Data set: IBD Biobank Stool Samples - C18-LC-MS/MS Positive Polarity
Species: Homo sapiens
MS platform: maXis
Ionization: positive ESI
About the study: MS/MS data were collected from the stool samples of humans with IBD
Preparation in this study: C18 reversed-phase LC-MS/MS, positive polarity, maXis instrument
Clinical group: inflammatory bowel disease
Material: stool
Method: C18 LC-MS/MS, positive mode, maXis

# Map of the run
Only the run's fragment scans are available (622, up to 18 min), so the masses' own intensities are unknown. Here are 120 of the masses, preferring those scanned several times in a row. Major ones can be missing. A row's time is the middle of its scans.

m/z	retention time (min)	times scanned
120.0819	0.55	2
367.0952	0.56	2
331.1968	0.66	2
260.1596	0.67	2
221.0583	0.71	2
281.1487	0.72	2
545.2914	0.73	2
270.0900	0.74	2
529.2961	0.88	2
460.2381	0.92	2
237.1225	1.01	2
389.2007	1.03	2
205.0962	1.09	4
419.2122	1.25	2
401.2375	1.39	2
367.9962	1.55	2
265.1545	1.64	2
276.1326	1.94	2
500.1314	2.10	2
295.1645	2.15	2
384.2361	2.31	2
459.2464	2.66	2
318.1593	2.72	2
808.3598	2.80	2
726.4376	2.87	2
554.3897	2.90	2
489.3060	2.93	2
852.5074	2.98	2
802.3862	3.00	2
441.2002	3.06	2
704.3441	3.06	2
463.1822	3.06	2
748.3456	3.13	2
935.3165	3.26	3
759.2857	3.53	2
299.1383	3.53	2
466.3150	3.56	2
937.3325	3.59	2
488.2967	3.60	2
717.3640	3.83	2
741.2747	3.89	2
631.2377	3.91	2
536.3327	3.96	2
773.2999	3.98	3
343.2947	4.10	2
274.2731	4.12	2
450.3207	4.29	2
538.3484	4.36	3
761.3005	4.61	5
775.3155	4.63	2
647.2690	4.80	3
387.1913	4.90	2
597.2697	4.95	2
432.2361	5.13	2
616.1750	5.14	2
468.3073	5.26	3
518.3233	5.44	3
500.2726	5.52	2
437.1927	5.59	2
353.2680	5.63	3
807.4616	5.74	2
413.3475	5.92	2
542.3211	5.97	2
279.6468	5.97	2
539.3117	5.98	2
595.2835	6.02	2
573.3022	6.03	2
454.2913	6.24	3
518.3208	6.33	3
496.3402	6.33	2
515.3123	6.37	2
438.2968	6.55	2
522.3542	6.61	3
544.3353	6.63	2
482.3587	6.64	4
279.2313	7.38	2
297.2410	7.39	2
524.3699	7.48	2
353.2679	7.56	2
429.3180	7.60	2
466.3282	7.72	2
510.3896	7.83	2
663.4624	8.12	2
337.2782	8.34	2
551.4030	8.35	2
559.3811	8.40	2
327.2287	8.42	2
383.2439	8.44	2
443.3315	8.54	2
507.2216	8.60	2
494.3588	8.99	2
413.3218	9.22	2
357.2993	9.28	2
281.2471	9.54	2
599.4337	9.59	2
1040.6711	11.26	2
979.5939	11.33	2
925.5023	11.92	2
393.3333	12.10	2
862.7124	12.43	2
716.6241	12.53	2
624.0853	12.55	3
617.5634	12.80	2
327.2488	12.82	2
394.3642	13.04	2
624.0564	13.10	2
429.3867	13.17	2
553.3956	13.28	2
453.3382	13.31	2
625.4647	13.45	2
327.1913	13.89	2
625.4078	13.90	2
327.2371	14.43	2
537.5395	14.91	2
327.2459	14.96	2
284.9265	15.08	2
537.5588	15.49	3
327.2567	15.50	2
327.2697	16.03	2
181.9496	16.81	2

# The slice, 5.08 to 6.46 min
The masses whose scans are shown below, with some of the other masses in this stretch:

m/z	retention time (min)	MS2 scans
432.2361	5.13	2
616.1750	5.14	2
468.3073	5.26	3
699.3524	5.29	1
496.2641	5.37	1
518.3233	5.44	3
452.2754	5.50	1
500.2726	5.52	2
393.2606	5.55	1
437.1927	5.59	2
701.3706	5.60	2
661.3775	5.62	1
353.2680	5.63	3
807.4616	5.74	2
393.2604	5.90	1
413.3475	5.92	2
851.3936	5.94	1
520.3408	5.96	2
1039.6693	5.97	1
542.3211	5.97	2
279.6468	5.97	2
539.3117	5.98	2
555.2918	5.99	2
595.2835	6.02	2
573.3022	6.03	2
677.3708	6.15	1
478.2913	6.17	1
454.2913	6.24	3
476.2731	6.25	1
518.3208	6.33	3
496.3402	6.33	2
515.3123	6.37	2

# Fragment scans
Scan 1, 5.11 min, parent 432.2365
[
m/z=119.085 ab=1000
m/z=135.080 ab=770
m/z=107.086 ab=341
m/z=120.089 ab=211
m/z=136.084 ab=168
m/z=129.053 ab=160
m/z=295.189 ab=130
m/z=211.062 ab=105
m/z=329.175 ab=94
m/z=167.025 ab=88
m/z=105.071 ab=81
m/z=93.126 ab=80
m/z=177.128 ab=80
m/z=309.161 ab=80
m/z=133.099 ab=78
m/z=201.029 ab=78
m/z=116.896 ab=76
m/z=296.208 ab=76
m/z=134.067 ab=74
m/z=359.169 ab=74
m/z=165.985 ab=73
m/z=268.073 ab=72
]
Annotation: Ion formula probably C24H34NO6+. This scan alone may not settle the call.
Peak formulas, by exact mass: 329.175 C20H25O4+; 295.189 C17H27O4+; 211.062 C13H9NO2+•; 177.128 C12H17O+; 135.080 C9H11O+; 119.085 C9H11+; 107.086 C8H11+

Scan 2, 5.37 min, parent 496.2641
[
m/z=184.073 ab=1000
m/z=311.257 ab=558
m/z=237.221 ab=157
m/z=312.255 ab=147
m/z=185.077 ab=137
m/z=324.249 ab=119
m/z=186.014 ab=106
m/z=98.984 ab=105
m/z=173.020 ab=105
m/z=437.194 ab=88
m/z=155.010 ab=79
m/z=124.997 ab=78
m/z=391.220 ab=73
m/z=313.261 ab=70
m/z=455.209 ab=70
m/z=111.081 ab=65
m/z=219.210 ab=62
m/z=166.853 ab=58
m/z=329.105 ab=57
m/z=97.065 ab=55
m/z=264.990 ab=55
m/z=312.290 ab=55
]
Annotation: Likely the lipid LPS 16:1 (C22H42NO9P, [M+H]+).
Peak formulas, by exact mass: 437.194 C19H34O9P+ loss of C3H9N; 312.290 C19H38NO2+; 312.255 C18H34NO3+; 311.257 C19H35O3+; 237.221 C16H29O+; 219.210 C16H27+; 186.014 C7H6O6+•; 184.073 C5H15NO4P+; 173.020 C3H10O6P+; 155.010 C3H8O5P+; 111.081 C7H11O+; 98.984 H4O4P+; 97.065 C6H9O+

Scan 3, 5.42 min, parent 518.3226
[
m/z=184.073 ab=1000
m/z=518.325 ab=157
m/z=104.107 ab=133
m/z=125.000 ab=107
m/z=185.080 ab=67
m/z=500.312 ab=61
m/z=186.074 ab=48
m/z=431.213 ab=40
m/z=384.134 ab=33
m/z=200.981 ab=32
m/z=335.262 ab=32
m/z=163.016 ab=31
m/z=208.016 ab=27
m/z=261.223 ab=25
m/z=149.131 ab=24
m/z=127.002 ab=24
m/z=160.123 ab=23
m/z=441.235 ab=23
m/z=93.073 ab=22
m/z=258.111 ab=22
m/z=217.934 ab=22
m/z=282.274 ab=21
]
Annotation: [M+H]+ of LPC 18:3, C26H48NO7P (rule-based lipid annotation).
Peak formulas, by exact mass: 518.325 precursor; 500.312 C26H47NO6P+ loss of H2O; 185.080 C9H13O4+; 184.073 C5H15NO4P+; 125.000 C2H6O4P+; 104.107 C5H14NO+

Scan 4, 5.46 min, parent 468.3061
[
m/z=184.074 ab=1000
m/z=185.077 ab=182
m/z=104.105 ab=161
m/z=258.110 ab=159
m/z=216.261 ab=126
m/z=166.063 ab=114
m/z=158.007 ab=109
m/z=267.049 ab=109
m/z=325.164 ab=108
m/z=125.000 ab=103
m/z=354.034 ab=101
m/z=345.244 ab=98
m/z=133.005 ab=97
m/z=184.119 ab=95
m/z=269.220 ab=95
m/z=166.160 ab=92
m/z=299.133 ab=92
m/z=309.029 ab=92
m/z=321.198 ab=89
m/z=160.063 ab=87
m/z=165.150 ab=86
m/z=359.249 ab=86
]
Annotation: Ion formula C22H47NO7P+; adduct and structure open.
Peak formulas, by exact mass: 258.110 C8H21NO6P+; 184.074 C5H15NO4P+; 166.063 C5H13NO3P+; 133.005 C4H6O3P+; 125.000 C2H6O4P+

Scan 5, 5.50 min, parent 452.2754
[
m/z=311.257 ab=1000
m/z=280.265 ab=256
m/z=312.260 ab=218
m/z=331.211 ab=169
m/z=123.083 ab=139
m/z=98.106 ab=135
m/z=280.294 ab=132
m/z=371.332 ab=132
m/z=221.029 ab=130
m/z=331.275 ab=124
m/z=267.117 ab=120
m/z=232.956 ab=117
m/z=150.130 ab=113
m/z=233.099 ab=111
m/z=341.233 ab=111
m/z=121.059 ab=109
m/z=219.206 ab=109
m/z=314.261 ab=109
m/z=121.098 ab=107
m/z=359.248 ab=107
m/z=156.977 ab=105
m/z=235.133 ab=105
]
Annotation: Ion formula probably C21H43NO7P+.

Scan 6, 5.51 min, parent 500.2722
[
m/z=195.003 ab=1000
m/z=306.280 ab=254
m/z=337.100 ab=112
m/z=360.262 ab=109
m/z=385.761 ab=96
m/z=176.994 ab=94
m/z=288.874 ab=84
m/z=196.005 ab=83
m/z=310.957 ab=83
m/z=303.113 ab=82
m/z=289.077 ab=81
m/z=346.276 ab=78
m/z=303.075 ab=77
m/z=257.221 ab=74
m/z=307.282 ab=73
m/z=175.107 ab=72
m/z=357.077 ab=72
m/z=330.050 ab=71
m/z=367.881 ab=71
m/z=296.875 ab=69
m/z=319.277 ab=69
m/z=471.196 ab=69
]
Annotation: Ion formula probably C23H44NNaO7P+.
Peak formulas, by exact mass: 360.262 C17H40NNaO3P+; 306.280 C20H36NO+; 195.003 C3H9NaO6P+

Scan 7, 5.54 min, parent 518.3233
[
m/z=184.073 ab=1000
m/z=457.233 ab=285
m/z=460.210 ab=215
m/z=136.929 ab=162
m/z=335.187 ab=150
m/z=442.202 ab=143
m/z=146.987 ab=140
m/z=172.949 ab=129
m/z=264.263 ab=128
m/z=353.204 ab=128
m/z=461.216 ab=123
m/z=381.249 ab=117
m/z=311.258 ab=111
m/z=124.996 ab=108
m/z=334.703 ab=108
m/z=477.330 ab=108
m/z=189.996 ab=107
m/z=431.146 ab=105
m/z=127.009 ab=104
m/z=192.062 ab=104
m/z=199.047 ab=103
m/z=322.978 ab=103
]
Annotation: Ion formula probably C26H49NO7P+.

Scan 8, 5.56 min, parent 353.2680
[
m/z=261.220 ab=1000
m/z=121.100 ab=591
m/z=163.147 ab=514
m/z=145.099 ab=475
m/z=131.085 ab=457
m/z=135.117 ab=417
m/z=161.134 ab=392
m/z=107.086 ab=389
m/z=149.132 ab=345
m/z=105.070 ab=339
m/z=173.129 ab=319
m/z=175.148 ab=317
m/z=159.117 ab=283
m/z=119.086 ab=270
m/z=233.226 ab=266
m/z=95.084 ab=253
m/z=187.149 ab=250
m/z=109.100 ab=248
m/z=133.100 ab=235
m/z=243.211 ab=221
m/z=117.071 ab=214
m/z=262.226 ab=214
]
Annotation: C21H37O4+; most likely C21H36O4 as [M+H]+. No structure assigned.
Peak formulas, by exact mass: 261.220 C18H29O+ loss of C3H8O3; 243.211 C18H27+; 233.226 C17H29+; 187.149 C14H19+; 175.148 C13H19+; 163.147 C12H19+; 159.117 C12H15+; 149.132 C11H17+; 135.117 C10H15+; 133.100 C10H13+; 131.085 C10H11+; 121.100 C9H13+; 119.086 C9H11+; 109.100 C8H13+; 107.086 C8H11+; 105.070 C8H9+; 95.084 C7H11+

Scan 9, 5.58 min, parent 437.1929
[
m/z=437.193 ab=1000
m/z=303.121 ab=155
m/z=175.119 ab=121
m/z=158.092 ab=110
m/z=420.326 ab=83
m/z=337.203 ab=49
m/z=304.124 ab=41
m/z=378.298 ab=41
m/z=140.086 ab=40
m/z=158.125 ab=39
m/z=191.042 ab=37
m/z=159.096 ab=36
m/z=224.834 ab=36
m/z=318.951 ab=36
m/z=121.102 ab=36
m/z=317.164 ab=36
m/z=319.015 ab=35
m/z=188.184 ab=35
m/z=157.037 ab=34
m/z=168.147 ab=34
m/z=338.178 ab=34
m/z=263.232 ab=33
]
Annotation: Ion formula probably C24H30NaO6+. This scan alone may not settle the call.

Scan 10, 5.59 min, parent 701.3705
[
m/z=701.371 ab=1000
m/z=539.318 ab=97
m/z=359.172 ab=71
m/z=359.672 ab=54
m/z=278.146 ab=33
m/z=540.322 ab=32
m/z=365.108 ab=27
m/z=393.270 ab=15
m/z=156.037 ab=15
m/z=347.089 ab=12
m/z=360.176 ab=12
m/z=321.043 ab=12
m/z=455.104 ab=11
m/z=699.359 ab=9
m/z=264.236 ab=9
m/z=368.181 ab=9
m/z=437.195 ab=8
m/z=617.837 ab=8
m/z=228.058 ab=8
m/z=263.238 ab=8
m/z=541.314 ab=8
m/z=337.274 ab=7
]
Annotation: Ion formula probably C33H58NaO14+.
Peak formulas, by exact mass: 701.371 precursor; 539.318 C27H48NaO9+; 365.108 C14H21O11+; 359.172 C17H27O8+; 337.274 C21H37O3+; 263.238 C18H31O+

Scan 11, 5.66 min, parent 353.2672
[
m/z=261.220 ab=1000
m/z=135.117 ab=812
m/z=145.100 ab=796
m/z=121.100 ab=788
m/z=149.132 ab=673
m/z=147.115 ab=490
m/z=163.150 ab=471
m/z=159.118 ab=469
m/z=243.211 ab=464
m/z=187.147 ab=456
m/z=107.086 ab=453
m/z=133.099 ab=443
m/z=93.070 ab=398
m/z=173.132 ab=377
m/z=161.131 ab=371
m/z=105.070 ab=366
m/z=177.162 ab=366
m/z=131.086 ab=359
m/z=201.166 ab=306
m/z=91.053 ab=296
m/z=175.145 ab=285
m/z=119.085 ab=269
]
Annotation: C21H37O4+; most likely C21H36O4 as [M+H]+. No structure assigned.

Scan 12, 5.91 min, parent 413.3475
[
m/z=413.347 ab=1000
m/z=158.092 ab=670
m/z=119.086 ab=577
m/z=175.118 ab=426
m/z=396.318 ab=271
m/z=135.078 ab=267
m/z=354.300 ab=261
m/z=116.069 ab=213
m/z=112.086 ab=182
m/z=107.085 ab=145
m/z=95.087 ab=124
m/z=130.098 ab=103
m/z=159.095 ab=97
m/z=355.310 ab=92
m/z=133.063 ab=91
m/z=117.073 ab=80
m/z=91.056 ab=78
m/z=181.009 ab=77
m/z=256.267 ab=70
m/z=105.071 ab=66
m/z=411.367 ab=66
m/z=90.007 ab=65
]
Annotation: [M+H]+ of C22H44N4O3; probably C16:0 N-Acyl Arginine, CCCCCCCCCCCCCCCC(=O)NC(CCCN=C(N)N)C(=O)O or a near isomer. Class: Carboxylic acids and derivatives.
Chance of each structure for C22H44N4O3 [M+H]+: C16:0 N-Acyl Arginine, CCCCCCCCCCCCCCCC(=O)NC(CCCN=C(N)N)C(=O)O, p=17%; not listed, p=83%
Peak formulas, by exact mass: 413.347 precursor; 354.300 C21H40NO3+ loss of CH5N3; 175.118 C6H15N4O2+; 158.092 C6H12N3O2+; 135.078 C7H9N3+•; 133.063 C7H7N3+•; 130.098 C5H12N3O+; 119.086 C9H11+; 112.086 C5H10N3+; 107.085 C8H11+; 105.071 C8H9+

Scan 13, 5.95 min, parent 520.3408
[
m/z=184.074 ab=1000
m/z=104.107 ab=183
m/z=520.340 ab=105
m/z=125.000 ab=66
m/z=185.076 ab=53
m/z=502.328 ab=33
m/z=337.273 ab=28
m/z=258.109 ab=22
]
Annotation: [M+H]+ of LPC 18:2, C26H50NO7P (rule-based lipid annotation).
Peak formulas, by exact mass: 520.340 precursor; 184.074 C5H15NO4P+; 125.000 C2H6O4P+; 104.107 C5H14NO+

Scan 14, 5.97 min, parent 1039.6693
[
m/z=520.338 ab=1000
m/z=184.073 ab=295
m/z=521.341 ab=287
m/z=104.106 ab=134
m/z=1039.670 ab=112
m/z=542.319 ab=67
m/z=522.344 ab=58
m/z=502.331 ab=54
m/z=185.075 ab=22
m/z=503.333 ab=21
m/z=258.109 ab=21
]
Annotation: Elutes with scan 13, and the two masses fit one molecule, C26H50NO7P, as [M+H]+ there and [2M+H]+ here. The ion is then C52H101N2O14P2+.

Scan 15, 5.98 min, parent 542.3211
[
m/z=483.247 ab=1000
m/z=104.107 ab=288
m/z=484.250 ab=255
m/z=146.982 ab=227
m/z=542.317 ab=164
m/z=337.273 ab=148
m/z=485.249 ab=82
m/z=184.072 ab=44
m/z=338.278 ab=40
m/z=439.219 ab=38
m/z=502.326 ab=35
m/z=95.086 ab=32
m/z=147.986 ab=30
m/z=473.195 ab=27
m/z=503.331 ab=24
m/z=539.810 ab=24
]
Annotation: Elutes with scan 13, and together they fit one molecule, C26H50NO7P, as [M+H]+ there and [M+Na]+ here. The ion is then C26H50NNaO7P+.
Peak formulas, by exact mass: 542.317 precursor; 483.247 C23H41NaO7P+ loss of C3H9N; 146.982 C2H5NaO4P+; 104.107 C5H14NO+

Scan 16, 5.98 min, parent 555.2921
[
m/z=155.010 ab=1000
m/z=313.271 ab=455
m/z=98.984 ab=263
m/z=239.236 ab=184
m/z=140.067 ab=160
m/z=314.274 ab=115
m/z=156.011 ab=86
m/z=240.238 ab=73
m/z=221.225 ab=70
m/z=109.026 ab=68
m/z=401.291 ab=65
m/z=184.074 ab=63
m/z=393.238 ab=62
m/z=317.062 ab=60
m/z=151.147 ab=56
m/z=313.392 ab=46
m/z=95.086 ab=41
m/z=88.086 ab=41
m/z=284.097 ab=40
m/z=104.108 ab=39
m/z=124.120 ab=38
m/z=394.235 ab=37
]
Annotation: Tentatively the lipid LPI 16:0 (C25H49O12P, [M+H-H2O]+).
Peak formulas, by exact mass: 401.291 C22H41O6+; 393.238 C19H38O6P+; 317.062 C9H18O10P+; 313.271 C19H37O3+; 239.236 C16H31O+; 221.225 C16H29+; 155.010 C3H8O5P+; 151.147 C11H19+; 98.984 H4O4P+; 95.086 C7H11+

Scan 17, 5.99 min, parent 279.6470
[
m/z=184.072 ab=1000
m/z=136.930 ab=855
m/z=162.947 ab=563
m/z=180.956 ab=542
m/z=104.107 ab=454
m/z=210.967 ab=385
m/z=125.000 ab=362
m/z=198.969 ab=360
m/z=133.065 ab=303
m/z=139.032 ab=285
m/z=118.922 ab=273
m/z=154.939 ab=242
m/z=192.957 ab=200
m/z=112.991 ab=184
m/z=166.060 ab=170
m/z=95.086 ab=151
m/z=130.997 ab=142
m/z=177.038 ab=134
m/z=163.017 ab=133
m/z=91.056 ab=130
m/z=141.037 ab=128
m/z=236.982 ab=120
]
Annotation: No confident formula. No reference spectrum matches.

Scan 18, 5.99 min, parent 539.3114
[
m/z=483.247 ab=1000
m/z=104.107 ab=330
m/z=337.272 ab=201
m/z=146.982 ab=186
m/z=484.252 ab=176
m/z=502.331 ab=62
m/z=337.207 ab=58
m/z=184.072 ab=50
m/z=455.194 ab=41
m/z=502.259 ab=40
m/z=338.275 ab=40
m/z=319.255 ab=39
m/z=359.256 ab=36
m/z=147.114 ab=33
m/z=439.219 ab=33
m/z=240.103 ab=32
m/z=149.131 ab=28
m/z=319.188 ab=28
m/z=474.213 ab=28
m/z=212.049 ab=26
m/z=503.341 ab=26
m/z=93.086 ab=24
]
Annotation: Losses from the precursor: C4H8 to 483.247. Low-mass fragments fit 104.107 C5H14NO+. Often a marker: 104.107 (choline); isomers are possible. No confident formula. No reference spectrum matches.

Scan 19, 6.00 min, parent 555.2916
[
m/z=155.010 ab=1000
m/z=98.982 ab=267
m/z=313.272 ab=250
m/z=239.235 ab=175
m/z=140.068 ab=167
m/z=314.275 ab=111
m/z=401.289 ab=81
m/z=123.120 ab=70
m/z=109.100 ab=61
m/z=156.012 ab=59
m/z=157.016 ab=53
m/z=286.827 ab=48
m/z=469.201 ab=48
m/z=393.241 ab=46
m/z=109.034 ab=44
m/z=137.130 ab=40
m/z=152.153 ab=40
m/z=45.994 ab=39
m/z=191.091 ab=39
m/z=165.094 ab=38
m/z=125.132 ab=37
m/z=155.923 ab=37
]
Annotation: Tentatively the lipid LPI 16:0 (C25H49O12P, [M+H-H2O]+). This scan alone may not settle the call.
Peak formulas, by exact mass: 401.289 C22H41O6+; 393.241 C19H38O6P+; 313.272 C19H37O3+; 239.235 C16H31O+; 155.010 C3H8O5P+; 109.100 C8H13+

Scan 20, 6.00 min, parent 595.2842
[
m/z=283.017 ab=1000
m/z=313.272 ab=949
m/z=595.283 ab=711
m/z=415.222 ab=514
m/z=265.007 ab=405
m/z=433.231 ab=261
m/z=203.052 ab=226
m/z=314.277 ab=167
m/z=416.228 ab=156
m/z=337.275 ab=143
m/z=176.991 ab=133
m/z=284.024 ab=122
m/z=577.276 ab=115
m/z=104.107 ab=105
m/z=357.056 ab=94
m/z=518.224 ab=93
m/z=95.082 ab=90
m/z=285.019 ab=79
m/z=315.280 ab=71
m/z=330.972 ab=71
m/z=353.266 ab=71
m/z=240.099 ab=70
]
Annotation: Ion formula C25H49NaO12P+; adduct and structure open.
Peak formulas, by exact mass: 595.283 precursor; 577.276 C25H47NaO11P+ loss of H2O; 433.231 C19H39NaO7P+; 415.222 C19H37NaO6P+; 337.275 C21H37O3+; 313.272 C19H37O3+; 265.007 C6H11NaO8P+; 203.052 C6H12NaO6+; 176.991 C3H7NaO5P+

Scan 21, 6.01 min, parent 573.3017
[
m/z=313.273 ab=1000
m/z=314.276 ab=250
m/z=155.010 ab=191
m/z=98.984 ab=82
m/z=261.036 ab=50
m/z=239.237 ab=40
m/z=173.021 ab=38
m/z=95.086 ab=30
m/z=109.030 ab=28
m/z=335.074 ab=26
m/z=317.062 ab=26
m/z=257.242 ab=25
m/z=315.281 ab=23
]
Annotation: Elutes with scan 16, and together they fit one molecule, C25H49O12P, as [M+H-H2O]+ there and [M+H]+ here. Tentatively the lipid LPI 16:0 (C25H49O12P, [M+H]+).
Peak formulas, by exact mass: 313.273 C19H37O3+; 261.036 C6H14O9P+; 239.237 C16H31O+; 155.010 C3H8O5P+; 98.984 H4O4P+

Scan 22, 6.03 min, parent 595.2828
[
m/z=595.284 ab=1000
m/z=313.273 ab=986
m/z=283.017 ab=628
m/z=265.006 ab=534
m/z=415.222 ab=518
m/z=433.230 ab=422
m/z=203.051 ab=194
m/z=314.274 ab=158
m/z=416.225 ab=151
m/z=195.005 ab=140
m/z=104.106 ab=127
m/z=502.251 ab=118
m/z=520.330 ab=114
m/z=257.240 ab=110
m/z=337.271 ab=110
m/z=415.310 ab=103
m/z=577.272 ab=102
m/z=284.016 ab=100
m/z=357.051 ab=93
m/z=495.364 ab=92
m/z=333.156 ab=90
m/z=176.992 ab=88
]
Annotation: Tentatively the lipid LPI 16:0 (C25H49O12P, [M+Na]+).
Peak formulas, by exact mass: 595.284 precursor; 577.272 C25H47NaO11P+ loss of H2O; 433.230 C19H39NaO7P+; 415.222 C19H37NaO6P+; 337.271 C19H38NaO3+; 333.156 C15H25O8+; 313.273 C19H37O3+; 203.051 C6H12NaO6+; 176.992 C3H7NaO5P+

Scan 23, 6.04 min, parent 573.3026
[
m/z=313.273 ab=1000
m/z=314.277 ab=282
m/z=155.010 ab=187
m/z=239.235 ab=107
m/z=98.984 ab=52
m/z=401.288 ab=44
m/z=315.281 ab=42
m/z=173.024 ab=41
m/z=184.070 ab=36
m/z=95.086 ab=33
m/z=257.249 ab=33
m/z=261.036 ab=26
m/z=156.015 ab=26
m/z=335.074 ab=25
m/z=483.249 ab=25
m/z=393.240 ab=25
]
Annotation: Appears at about the same time as scan 16, and together they fit one molecule, C25H49O12P, as [M+H-H2O]+ there and [M+H]+ here. Tentatively the lipid LPI 16:0 (C25H49O12P, [M+H]+).
Peak formulas, by exact mass: 401.288 C22H41O6+; 313.273 C19H37O3+; 155.010 C3H8O5P+; 98.984 H4O4P+

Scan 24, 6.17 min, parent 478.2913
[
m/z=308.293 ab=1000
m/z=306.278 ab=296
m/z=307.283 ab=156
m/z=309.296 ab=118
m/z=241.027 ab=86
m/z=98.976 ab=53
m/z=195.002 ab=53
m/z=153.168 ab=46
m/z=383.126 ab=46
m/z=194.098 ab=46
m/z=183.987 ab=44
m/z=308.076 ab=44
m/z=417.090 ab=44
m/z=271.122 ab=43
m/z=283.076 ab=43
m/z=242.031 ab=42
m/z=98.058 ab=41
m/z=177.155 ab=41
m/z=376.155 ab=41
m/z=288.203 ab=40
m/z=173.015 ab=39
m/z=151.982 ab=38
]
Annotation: [M+H]+ of C23H44NO7P; a weak lead is GP-NAE 18:2, CCCCCC=CCC=CCCCCCCCC(=O)NCCOP(=O)(O)OCC(O)CO or something close to it.
Chance of each structure for C23H44NO7P [M+H]+: GP-NAE 18:2, CCCCCC=CCC=CCCCCCCCC(=O)NCCOP(=O)(O)OCC(O)CO, p=40%; CCCCCC=CCC=CCCCCCCCC(=O)C(CN)OP(=O)(O)OCC(O)CO, p=6%; not listed, p=54%
Peak formulas, by exact mass: 308.293 C20H38NO+; 306.278 C20H36NO+

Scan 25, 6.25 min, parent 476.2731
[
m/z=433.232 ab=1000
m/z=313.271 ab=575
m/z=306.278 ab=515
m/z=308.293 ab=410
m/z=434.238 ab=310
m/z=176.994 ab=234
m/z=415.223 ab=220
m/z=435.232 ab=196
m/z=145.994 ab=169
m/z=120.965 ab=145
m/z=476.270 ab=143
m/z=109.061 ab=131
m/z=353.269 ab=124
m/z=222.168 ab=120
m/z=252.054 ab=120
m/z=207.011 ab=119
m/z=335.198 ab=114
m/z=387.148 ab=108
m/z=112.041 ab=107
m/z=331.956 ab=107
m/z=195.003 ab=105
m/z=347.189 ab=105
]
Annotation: Likely the lipid LPE 16:0 (C21H44NO7P, [M+Na]+).
Peak formulas, by exact mass: 476.270 precursor; 433.232 C19H39NaO7P+ loss of C2H5N; 415.223 C19H37NaO6P+ loss of C2H7NO; 335.198 C16H32O5P+; 313.271 C19H37O3+; 195.003 C3H9NaO6P+

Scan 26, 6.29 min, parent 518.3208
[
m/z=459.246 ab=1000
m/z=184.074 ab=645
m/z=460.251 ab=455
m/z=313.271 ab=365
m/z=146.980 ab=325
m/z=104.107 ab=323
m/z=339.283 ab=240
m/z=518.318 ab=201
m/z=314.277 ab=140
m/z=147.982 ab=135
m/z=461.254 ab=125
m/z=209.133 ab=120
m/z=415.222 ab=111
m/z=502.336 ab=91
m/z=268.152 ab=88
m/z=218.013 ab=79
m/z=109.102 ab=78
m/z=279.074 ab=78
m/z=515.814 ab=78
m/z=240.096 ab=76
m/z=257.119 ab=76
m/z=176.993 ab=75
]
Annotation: C24H50NNaO7P+; most likely C24H50NO7P as [M+Na]+. No structure assigned.
Peak formulas, by exact mass: 518.318 precursor; 459.246 C21H41NaO7P+ loss of C3H9N; 415.222 C19H37NaO6P+; 268.152 C12H23NNaO4+; 209.133 C16H17+; 146.980 C2H5NaO4P+; 109.102 C8H13+; 104.107 C5H14NO+

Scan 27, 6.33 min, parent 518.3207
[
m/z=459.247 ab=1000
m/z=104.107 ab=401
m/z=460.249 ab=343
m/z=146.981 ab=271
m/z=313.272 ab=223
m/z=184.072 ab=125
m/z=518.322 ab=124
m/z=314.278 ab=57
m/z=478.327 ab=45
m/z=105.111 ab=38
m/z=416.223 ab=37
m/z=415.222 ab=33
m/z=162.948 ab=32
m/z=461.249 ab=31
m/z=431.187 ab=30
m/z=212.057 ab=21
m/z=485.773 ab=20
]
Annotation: Lipid LPC 16:0 (C24H50NO7P, [M+Na]+); chains and positions are not fixed.
Peak formulas, by exact mass: 518.322 precursor; 459.247 C21H41NaO7P+ loss of C3H9N; 313.272 C19H37O3+; 146.981 C2H5NaO4P+; 104.107 C5H14NO+

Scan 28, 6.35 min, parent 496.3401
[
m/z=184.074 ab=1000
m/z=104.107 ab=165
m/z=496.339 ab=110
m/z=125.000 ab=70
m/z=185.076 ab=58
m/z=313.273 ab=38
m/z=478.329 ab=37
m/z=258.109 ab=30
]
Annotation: Comes out with scan 27, and the two masses fit one molecule, C24H50NO7P, as [M+Na]+ there and [M+H]+ here. [M+H]+ of LPC 16:0, C24H50NO7P (rule-based lipid annotation).
Peak formulas, by exact mass: 496.339 precursor; 184.074 C5H15NO4P+; 125.000 C2H6O4P+; 104.107 C5H14NO+

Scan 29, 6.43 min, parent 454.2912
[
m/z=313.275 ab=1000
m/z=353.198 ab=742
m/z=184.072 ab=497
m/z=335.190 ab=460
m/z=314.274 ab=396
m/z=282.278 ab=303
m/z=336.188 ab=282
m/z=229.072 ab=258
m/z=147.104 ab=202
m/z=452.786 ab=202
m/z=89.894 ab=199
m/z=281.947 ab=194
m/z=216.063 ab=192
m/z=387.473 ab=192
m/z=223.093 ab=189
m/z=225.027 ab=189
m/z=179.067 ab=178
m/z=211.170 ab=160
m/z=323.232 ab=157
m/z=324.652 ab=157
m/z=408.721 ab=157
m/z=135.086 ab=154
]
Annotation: Appears at about the same time as scan 25, and together they fit one molecule, C21H44NO7P, as [M+Na]+ there and [M+H]+ here. That would make the ion C21H45NO7P+.

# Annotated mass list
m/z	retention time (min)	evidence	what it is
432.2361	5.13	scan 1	tentatively C24H34NO6+
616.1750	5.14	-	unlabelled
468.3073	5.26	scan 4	C22H47NO7P+
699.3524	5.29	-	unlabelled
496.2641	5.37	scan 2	likely LPS 16:1, C22H42NO9P [M+H]+
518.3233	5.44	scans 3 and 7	LPC 18:3, C26H48NO7P [M+H]+
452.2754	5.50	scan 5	tentatively C21H43NO7P+
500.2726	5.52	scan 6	tentatively C23H44NNaO7P+
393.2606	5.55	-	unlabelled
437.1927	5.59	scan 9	tentatively C24H30NaO6+
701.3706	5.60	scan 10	tentatively C33H58NaO14+
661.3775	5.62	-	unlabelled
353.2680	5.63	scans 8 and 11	probably C21H36O4 [M+H]+
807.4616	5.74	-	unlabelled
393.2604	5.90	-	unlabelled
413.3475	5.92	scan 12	likely C16:0 N-Acyl Arginine or an isomer, C22H44N4O3 [M+H]+
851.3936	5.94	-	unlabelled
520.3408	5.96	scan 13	LPC 18:2, C26H50NO7P [M+H]+
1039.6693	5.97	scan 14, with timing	probably [2M+H]+ of the molecule that gives 520.3408 (LPC 18:2)
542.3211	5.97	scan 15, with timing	probably [M+Na]+ of the molecule that gives 520.3408 (LPC 18:2)
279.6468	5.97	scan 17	unlabelled
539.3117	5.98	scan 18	unlabelled
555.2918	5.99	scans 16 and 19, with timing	probably [M+H-H2O]+ of the molecule that gives 573.3022 (tentatively LPI 16:0)
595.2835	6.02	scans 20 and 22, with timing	probably [M+Na]+ of the molecule that gives 573.3022 (tentatively LPI 16:0)
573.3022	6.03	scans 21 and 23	tentatively LPI 16:0, C25H49O12P [M+H]+
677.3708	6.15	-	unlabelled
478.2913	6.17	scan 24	tentatively GP-NAE 18:2 or an isomer, C23H44NO7P [M+H]+
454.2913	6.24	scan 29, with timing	probably [M+H]+ of the molecule that gives 476.2731 (likely LPE 16:0)
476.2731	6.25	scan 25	likely LPE 16:0, C21H44NO7P [M+Na]+
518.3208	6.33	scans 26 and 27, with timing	probably [M+Na]+ of the molecule that gives 496.3402 (LPC 16:0)
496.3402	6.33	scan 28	LPC 16:0, C24H50NO7P [M+H]+
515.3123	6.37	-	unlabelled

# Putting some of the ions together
- At 5.96 min, 3 masses probably come from one molecule, LPC 18:2 (C26H50NO7P): 520.3408 [M+H]+, 542.3211 [M+Na]+ and 1039.6693 [2M+H]+.
- At 6.03 min, 3 masses probably come from one molecule, tentatively LPI 16:0 (C25H49O12P): 573.3022 [M+H]+, 595.2835 [M+Na]+ and 555.2918 [M+H-H2O]+.
- At 6.25 min, 2 masses probably come from one molecule, likely LPE 16:0 (C21H44NO7P): 476.2731 [M+Na]+ and 454.2913 [M+H]+.
- At 6.33 min, 2 masses probably come from one molecule, LPC 16:0 (C24H50NO7P): 496.3402 [M+H]+ and 518.3208 [M+Na]+.